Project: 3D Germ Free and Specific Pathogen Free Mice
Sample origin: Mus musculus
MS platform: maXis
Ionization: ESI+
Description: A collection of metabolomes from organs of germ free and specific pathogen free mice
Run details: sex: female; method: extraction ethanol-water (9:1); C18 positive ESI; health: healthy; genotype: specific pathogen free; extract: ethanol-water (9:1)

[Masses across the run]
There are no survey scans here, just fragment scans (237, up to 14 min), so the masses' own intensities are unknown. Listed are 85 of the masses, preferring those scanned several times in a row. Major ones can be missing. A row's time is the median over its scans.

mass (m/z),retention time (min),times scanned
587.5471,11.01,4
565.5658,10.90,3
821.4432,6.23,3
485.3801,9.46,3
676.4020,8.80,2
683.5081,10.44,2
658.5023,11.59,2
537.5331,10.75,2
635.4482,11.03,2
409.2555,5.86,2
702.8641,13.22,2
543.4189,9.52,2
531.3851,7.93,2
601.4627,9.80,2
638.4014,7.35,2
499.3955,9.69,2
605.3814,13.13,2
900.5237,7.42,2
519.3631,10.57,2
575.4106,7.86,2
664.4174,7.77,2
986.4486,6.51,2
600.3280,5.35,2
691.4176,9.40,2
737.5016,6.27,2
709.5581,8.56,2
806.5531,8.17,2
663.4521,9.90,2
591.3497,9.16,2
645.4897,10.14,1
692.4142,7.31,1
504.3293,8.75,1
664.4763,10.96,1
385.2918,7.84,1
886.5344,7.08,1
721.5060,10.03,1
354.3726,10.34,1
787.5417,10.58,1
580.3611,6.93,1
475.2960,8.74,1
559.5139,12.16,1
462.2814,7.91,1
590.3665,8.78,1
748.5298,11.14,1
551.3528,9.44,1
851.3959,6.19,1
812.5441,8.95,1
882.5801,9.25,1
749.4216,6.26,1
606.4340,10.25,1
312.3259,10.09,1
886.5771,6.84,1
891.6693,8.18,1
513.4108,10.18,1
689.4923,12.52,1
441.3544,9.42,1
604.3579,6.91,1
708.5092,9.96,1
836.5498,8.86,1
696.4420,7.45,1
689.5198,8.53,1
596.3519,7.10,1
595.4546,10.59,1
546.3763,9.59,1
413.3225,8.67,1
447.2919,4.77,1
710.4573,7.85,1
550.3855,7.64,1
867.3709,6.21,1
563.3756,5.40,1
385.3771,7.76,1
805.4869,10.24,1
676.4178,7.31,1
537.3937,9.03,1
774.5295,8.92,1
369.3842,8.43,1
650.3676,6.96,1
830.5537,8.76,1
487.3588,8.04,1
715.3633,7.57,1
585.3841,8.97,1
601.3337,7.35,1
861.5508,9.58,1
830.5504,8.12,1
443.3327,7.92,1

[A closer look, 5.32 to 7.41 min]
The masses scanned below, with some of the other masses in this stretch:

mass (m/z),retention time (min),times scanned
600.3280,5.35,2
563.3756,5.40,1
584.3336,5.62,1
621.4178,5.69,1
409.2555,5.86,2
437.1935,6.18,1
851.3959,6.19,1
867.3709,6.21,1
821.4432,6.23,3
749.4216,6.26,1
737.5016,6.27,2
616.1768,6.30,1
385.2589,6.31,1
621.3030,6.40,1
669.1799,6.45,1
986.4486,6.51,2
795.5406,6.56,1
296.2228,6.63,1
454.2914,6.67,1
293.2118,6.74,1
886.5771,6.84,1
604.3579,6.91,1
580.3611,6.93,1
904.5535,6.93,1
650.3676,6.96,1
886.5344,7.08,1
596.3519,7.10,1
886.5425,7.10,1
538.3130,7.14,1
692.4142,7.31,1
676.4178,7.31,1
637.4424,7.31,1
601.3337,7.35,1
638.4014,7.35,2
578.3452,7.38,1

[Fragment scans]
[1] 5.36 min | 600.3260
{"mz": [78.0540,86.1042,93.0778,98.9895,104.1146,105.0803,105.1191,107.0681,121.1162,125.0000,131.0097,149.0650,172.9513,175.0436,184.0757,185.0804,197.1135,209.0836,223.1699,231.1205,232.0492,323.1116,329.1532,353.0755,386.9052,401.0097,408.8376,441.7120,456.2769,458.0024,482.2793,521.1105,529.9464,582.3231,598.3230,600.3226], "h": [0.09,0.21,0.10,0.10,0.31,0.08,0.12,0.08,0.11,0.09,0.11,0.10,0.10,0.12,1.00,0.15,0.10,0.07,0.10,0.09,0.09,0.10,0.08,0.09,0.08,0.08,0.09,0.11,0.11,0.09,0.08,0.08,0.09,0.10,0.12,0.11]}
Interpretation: Ion formula probably C30H51NO9P+. A better scan would help confirm this.

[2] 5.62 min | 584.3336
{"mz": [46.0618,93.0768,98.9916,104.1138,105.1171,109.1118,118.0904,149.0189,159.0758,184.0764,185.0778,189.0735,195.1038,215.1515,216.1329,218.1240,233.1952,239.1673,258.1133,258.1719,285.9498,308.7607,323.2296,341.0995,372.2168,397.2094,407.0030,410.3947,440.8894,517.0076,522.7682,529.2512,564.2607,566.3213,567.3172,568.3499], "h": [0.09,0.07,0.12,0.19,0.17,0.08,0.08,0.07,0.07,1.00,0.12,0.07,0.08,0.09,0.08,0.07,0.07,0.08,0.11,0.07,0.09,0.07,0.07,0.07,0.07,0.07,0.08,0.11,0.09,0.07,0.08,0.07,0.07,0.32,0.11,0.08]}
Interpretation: Ion formula probably C30H51NO8P+. Estimated probability 0.82.
Fragment ions: 258.1133 C15H16NO3+ | 566.3213 C30H49NO7P+

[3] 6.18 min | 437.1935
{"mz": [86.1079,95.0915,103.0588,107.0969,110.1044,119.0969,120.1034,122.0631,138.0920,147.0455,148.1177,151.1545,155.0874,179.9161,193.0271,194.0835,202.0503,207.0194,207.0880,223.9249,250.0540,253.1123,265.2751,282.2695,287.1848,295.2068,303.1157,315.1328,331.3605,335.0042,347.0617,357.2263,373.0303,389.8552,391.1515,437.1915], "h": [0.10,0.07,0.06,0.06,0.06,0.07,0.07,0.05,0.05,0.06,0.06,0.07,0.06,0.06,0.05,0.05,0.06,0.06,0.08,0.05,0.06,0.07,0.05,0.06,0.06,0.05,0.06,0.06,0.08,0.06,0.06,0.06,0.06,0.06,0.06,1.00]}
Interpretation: Ion formula probably C24H30NaO6+. A better scan would help confirm this.

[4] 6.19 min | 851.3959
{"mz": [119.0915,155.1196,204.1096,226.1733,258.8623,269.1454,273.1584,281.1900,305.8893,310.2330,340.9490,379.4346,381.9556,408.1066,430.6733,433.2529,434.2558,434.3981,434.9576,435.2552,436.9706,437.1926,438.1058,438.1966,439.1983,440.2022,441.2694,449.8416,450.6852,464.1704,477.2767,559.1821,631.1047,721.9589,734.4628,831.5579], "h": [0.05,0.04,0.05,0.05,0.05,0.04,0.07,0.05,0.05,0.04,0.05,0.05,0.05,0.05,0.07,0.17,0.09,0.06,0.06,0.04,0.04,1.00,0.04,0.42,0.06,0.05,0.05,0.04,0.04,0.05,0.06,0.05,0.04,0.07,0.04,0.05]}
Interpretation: Ion formula probably C48H60NaO12+. A better scan would help confirm this. Estimated probability 0.77.
Fragment ions: 281.1900 C20H25O+ | 441.2694 C20H41O10+

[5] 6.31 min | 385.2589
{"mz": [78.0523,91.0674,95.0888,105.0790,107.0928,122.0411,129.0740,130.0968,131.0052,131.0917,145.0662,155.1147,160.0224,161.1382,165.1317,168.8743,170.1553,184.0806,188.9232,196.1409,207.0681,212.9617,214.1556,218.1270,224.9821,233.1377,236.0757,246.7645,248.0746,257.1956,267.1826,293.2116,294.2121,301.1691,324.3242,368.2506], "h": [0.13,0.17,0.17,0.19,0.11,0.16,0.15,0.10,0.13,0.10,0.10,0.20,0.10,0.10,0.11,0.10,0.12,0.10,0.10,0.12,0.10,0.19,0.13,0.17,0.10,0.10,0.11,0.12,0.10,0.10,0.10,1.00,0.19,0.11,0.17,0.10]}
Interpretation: Ion formula probably C21H37O6+. Much of the strong signal is not assigned to this ion.

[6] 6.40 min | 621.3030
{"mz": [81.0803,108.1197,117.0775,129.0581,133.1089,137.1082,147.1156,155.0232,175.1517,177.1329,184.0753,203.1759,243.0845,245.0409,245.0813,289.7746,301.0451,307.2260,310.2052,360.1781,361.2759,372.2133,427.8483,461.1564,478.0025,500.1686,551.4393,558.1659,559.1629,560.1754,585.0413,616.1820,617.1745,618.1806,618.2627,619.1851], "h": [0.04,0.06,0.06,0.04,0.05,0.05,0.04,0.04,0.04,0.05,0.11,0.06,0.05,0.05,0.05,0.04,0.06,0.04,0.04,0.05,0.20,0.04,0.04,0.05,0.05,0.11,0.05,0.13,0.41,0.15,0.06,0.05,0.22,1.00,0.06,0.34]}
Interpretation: Ion formula probably C34H46NaO9+. A better scan would help confirm this. Much of the strong signal is not assigned to this ion.

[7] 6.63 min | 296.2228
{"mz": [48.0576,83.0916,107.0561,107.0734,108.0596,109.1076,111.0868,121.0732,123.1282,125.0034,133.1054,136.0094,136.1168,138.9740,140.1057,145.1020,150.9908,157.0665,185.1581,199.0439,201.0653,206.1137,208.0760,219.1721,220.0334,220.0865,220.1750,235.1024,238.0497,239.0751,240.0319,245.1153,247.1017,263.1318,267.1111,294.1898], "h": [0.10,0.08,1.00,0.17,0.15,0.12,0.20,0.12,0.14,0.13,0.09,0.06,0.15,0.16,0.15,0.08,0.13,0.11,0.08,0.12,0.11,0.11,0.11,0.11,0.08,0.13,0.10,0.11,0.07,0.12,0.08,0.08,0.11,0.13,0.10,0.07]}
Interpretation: Ion formula probably C17H30NO3+. A better scan would help confirm this. Much of the strong signal is not assigned to this ion.

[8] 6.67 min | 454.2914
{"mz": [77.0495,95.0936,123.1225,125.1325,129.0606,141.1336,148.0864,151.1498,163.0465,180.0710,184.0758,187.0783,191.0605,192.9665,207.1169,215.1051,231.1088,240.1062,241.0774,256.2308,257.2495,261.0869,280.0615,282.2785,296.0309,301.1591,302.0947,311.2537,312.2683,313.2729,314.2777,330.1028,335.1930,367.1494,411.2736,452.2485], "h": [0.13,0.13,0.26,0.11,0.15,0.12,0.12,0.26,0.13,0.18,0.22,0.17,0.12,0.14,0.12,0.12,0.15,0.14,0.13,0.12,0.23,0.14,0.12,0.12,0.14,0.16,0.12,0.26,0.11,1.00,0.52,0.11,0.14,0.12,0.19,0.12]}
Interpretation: Ion formula probably C21H45NO7P+.

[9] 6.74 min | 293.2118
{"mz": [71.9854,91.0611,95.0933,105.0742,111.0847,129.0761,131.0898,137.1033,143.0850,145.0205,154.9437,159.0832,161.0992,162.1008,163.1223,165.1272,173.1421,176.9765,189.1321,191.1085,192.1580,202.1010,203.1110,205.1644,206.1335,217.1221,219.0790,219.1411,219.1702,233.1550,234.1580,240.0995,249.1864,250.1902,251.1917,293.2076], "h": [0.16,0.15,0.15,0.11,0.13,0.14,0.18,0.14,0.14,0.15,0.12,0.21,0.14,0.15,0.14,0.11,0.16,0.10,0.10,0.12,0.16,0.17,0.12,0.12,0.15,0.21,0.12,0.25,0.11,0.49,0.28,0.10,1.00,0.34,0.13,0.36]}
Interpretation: Ion formula probably C18H29O3+. A better scan would help confirm this. Much of the strong signal is not assigned to this ion.

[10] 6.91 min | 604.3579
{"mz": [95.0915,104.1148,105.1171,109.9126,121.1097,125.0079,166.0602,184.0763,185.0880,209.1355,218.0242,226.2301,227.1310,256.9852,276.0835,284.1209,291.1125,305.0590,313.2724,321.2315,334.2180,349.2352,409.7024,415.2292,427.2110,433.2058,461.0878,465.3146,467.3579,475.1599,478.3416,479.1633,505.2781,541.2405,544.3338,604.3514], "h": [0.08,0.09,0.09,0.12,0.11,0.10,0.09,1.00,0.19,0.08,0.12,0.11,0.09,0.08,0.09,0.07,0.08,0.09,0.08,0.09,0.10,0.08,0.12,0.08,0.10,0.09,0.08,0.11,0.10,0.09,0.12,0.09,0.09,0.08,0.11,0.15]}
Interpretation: Ion formula probably C30H55NO9P+. A better scan would help confirm this. Estimated probability 0.74.
Fragment ions: 256.9852 C9H6O7P+ | 276.0835 C7H19NO8P+ | 313.2724 C19H37O3+ | 349.2352 C21H33O4+ | 427.2110 C18H36O9P+ | 465.3146 C27H46O4P+

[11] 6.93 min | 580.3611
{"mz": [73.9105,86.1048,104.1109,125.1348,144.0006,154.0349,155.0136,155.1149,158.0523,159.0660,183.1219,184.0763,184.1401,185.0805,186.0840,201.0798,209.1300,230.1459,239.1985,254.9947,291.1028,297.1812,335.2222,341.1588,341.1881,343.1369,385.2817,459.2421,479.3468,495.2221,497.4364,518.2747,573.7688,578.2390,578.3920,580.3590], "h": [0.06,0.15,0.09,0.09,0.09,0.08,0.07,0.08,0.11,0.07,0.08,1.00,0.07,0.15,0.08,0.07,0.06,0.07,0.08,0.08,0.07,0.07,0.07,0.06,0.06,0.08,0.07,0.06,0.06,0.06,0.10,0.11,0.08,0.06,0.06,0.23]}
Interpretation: Ion formula probably C28H55NO9P+. Estimated probability 0.81.
Fragment ions: 154.0349 C3H8NO6+ | 159.0660 C7H11O4+ | 209.1300 C9H22O3P+ | 297.1812 C13H30O5P+ | 479.3468 C25H52O6P+ | 580.3590 C28H55NO9P+ (precursor)

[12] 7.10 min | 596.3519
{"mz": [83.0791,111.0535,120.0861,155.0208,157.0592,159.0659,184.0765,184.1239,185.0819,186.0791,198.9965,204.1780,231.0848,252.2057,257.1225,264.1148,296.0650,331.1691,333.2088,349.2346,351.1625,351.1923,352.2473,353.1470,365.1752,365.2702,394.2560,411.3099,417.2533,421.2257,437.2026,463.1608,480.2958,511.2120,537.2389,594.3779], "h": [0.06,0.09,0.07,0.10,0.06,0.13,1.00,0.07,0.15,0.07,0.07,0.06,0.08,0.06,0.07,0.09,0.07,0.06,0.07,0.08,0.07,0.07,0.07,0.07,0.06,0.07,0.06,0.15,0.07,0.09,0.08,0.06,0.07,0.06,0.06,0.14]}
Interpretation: Ion formula probably C28H55NO10P+. A better scan would help confirm this. Estimated probability 0.69.
Fragment ions: 159.0659 C7H11O4+ | 351.1923 C16H32O6P+ | 352.2473 C20H34NO4+ | 365.2702 C22H37O4+ | 411.3099 C24H43O5+ | 417.2533 C25H38O3P+ | 480.2958 C26H42NO7+

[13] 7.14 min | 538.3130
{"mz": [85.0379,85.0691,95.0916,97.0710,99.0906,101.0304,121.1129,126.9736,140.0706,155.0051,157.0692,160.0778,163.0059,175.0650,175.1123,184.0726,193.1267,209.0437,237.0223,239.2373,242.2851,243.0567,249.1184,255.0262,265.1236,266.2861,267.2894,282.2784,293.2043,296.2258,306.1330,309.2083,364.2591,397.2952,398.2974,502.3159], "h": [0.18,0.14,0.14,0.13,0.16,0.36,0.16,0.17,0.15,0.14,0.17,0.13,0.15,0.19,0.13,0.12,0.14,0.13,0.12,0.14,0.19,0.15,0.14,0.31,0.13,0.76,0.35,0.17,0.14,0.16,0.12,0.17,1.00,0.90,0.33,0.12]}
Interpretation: Ion formula probably C25H49NO9P+.

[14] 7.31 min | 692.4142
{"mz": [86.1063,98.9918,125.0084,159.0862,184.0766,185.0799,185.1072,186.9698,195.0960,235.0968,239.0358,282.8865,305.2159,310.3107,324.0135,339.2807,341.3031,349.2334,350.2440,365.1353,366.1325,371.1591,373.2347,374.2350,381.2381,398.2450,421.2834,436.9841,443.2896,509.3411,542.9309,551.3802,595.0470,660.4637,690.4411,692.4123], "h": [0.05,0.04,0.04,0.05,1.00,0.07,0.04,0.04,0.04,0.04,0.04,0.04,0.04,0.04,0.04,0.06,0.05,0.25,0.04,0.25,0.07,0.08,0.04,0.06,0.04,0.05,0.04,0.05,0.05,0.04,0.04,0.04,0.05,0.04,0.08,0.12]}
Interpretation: A weak lead: PC 26:3;O3, C34H62NO11P, [M+H]+. Estimated probability 0.60.
Fragment ions: 310.3107 C20H40NO+ | 341.3031 C21H41O3+ | 365.1353 C15H26O8P+ | 373.2347 C16H38O7P+ | 398.2450 C21H37NO4P+ | 443.2896 C24H44O5P+ | 692.4123 C34H63NO11P+ (precursor)

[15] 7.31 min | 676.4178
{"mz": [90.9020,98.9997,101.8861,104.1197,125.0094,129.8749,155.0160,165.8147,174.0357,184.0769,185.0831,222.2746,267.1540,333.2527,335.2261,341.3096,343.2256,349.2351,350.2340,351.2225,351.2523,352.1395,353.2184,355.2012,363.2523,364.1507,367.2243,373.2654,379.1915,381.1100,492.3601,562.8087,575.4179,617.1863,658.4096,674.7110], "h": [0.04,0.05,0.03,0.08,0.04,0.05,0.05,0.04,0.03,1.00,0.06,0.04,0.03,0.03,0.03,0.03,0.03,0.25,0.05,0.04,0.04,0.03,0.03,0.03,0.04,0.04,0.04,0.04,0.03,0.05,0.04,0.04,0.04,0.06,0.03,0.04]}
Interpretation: Ion formula probably C34H63NO10P+.

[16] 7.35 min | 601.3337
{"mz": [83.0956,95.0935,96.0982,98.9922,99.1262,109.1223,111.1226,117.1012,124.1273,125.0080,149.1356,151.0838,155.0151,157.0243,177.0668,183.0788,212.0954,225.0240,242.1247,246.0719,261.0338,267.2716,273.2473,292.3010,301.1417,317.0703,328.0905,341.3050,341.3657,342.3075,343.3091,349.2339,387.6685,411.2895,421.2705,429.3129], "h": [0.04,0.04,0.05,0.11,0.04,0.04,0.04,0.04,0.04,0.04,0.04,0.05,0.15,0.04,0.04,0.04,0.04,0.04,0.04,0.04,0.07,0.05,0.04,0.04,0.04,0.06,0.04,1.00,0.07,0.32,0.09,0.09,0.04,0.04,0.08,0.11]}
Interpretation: Probably LPI 18:0, C27H53O12P, as [M+H]+. Estimated probability 0.75.
Fragment ions: 225.0240 C6H9O9+ | 341.3050 C21H41O3+ | 421.2705 C21H42O6P+ | 429.3129 C24H46O4P+

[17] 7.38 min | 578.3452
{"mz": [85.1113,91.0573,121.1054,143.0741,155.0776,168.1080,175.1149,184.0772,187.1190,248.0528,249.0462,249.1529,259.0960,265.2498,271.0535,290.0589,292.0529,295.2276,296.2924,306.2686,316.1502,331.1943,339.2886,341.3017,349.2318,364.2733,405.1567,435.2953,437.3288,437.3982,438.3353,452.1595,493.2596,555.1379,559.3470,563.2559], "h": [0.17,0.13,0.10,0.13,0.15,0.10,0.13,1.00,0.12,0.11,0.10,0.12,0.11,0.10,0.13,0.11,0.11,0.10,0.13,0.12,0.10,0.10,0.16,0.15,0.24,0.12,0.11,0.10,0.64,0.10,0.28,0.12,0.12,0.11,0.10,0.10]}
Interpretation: Ion formula probably C28H53NO9P+. A better scan would help confirm this.

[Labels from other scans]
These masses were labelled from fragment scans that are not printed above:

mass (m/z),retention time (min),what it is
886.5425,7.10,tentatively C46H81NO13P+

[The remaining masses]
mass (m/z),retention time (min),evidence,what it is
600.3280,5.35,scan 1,tentatively C30H51NO9P+
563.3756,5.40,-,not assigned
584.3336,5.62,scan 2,tentatively C30H51NO8P+
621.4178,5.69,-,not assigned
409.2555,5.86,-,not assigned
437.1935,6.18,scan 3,tentatively C24H30NaO6+
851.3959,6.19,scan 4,tentatively C48H60NaO12+
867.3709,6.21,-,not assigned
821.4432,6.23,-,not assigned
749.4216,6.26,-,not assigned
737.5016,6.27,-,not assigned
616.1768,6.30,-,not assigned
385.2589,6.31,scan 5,tentatively C21H37O6+ (the spectrum may be mixed)
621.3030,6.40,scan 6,tentatively C34H46NaO9+ (the spectrum may be mixed)
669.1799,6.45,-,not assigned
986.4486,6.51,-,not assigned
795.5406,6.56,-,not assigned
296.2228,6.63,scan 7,tentatively C17H30NO3+ (the spectrum may be mixed)
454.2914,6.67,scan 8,tentatively C21H45NO7P+
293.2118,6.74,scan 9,tentatively C18H29O3+ (the spectrum may be mixed)
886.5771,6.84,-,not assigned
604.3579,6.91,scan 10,tentatively C30H55NO9P+
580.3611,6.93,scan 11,tentatively C28H55NO9P+
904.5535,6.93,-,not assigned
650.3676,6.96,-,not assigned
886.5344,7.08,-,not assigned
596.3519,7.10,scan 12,tentatively C28H55NO10P+
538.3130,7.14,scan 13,tentatively C25H49NO9P+
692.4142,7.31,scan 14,"tentatively PC 26:3;O3, C34H62NO11P [M+H]+"
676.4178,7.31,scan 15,tentatively C34H63NO10P+
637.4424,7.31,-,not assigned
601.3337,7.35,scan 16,"likely LPI 18:0, C27H53O12P [M+H]+"
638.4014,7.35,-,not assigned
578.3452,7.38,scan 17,tentatively C28H53NO9P+